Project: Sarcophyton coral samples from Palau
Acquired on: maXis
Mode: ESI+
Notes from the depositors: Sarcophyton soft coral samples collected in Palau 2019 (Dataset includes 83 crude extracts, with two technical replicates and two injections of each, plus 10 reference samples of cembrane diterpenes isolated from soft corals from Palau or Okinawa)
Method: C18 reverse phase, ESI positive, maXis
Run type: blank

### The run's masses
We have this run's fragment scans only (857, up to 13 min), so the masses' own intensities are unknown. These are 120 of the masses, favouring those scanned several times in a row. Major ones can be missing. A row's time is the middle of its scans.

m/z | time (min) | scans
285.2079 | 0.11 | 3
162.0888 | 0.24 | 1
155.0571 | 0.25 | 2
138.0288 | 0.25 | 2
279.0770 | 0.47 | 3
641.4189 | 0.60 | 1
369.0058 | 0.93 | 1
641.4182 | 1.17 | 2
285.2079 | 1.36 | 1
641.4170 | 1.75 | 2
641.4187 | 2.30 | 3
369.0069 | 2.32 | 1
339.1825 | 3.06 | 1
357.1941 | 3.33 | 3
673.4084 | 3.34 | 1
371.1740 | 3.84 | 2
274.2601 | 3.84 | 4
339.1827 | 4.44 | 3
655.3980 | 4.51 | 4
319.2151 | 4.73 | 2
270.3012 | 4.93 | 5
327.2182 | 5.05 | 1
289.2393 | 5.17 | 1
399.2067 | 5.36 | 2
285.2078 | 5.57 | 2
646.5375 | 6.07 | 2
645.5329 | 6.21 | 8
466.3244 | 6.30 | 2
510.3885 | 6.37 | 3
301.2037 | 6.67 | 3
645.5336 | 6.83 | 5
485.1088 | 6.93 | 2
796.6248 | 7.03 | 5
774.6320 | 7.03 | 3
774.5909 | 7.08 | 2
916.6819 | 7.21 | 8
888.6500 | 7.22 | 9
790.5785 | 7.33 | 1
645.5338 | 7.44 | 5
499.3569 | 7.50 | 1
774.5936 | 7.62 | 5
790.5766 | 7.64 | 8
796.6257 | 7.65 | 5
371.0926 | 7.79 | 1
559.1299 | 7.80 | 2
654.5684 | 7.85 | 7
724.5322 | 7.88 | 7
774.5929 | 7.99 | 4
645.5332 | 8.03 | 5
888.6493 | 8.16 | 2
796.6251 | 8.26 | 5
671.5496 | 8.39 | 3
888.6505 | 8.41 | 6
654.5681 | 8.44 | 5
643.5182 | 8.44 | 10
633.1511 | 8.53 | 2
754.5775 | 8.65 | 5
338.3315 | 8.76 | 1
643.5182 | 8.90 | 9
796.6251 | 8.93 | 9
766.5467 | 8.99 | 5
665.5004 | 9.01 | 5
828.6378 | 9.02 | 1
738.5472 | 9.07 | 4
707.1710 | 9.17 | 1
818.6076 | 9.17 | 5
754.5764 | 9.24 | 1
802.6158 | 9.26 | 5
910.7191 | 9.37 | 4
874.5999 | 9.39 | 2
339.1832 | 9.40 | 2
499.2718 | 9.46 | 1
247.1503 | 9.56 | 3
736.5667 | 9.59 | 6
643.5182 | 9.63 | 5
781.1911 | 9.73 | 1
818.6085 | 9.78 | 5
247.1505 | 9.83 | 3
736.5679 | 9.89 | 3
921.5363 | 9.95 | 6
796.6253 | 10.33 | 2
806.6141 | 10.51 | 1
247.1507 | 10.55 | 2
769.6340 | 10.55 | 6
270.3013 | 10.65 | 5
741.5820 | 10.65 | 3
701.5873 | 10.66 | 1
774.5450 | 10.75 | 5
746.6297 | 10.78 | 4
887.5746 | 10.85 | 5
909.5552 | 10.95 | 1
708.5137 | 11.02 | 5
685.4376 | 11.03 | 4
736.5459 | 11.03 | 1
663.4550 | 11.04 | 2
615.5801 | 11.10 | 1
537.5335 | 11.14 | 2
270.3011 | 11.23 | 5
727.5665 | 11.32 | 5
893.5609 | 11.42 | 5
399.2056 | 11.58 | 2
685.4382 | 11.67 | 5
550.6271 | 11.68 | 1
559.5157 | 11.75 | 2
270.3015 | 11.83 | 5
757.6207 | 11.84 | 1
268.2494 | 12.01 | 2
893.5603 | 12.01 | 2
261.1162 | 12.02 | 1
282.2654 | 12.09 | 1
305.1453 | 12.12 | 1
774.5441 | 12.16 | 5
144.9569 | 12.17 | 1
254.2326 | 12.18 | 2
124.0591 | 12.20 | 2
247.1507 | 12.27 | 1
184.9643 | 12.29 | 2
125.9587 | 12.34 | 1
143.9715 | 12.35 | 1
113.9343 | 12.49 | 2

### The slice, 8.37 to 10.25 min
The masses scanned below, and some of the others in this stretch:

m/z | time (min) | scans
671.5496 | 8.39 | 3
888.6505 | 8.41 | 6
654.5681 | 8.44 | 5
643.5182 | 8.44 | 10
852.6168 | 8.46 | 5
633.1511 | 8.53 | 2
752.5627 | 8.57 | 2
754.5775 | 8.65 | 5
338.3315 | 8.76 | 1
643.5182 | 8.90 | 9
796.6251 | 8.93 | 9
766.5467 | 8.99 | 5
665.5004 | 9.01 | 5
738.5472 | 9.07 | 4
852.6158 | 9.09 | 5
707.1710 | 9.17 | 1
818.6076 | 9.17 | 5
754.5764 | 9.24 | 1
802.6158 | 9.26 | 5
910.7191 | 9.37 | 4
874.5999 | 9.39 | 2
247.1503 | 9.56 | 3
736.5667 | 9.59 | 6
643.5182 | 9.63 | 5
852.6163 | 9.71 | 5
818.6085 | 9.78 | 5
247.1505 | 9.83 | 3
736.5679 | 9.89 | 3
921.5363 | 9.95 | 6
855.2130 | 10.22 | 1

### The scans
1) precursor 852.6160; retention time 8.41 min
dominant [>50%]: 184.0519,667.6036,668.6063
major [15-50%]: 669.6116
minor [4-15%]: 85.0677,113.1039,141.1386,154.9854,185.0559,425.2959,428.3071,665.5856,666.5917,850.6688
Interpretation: Best ion formula, uncertain: C48H87NO9P+. (p = 0.52).
Peak assignments: 667.6036 C45H79O3+

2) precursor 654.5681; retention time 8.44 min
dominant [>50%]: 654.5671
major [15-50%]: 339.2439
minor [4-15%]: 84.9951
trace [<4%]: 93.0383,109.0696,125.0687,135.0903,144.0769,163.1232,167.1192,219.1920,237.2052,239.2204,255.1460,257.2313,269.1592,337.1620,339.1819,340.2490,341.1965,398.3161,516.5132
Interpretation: Fragments with one fitting formula: 163.1232 C10H15N2+, 144.0769 C5H10N3O2+.

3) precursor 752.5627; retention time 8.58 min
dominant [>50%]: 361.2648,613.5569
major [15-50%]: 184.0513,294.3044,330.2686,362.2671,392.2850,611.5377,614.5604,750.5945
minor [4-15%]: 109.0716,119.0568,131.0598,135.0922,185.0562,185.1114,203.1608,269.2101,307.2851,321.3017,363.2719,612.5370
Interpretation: Fragments with one fitting formula: 135.0922 C8H11N2+, 131.0598 C8H7N2+.

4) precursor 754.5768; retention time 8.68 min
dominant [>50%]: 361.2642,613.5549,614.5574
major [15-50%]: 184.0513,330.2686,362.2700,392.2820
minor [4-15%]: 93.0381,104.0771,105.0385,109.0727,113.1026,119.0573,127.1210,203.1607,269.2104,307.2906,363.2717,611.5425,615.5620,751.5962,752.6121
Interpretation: Best ion formula, uncertain: C43H81NO7P+. (p = 0.52).
Peak assignments: 269.2104 C16H29O3+; 613.5549 C41H73O3+

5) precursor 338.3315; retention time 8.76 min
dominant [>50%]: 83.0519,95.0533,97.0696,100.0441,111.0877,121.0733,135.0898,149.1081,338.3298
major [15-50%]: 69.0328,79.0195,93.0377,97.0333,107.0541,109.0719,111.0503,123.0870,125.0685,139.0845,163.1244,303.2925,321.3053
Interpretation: Precursor loses NH3 to 321.3053.

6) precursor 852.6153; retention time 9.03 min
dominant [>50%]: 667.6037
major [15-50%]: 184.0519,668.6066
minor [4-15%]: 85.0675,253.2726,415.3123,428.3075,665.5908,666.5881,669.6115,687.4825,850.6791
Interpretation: Best ion formula, uncertain: C48H87NO9P+. (p = 0.52).
Peak assignments: 667.6037 C45H79O3+

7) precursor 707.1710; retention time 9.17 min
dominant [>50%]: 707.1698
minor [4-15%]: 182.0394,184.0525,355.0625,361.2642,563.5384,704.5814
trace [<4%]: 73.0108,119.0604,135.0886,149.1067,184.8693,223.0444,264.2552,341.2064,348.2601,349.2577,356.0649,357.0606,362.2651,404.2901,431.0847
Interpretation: Fragments with one fitting formula: 119.0604 C7H7N2+.

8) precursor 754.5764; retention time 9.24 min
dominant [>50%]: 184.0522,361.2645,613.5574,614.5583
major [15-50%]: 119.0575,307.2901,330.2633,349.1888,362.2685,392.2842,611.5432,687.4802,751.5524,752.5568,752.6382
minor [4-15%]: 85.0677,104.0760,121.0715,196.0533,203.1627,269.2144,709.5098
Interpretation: Tentatively the lipid PE O-38:4 (C43H80NO7P, [M+H]+). (p = 0.51).
Peak assignments: 269.2144 C19H27N+•; 330.2633 C18H36NO4+; 613.5574 C41H73O3+

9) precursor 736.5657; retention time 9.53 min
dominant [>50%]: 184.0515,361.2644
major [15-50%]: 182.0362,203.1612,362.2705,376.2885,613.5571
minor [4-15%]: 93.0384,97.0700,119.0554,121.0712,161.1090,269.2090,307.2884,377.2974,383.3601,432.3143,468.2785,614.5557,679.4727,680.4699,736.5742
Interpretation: Unassigned.

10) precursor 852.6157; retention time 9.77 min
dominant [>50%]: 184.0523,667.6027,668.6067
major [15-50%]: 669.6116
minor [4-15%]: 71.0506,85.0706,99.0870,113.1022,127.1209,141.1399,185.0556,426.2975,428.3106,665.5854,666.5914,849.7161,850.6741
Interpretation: Best ion formula, uncertain: C48H87NO9P+. (p = 0.52).
Peak assignments: 426.2975 C20H45NO6P+; 667.6027 C45H79O3+

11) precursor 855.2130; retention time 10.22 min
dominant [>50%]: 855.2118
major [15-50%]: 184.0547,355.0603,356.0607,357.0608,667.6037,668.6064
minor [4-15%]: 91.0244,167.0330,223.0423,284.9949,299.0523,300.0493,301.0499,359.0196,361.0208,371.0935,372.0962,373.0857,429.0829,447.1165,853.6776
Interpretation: Best ion formula, uncertain: C42H40NaO18+. (p = 0.89).
Peak assignments: 167.0330 C8H7O4+; 223.0423 C5H12NaO8+; 299.0523 C14H12NaO6+; 357.0608 C18H13O8+; 371.0935 C14H20NaO10+; 372.0962 C21H17NaO5+•; 429.0829 C21H17O10+; 855.2118 C42H40NaO18+ (precursor)

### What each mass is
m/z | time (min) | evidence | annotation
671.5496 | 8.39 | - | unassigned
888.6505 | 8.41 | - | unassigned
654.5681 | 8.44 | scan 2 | unassigned
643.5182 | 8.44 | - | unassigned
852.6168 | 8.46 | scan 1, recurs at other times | tentatively C48H87NO9P+ (perhaps background, or a peak's tail)
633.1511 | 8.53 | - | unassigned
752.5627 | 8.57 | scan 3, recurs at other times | unassigned (perhaps background, or a peak's tail)
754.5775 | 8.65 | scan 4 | tentatively C43H81NO7P+
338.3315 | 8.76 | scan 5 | unassigned
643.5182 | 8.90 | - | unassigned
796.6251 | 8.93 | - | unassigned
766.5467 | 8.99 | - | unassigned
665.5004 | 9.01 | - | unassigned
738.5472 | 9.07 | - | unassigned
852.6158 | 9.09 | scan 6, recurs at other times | tentatively C48H87NO9P+ (perhaps background, or a peak's tail)
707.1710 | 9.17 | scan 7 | unassigned
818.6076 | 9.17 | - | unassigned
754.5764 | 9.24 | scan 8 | tentatively PE O-38:4, C43H80NO7P [M+H]+
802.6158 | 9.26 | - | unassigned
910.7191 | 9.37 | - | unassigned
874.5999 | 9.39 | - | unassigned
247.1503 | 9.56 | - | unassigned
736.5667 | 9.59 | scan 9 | unassigned
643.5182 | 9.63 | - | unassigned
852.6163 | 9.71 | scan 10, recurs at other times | tentatively C48H87NO9P+ (perhaps background, or a peak's tail)
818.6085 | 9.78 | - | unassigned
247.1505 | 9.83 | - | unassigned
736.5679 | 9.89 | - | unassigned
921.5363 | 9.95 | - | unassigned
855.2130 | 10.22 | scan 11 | tentatively C42H40NaO18+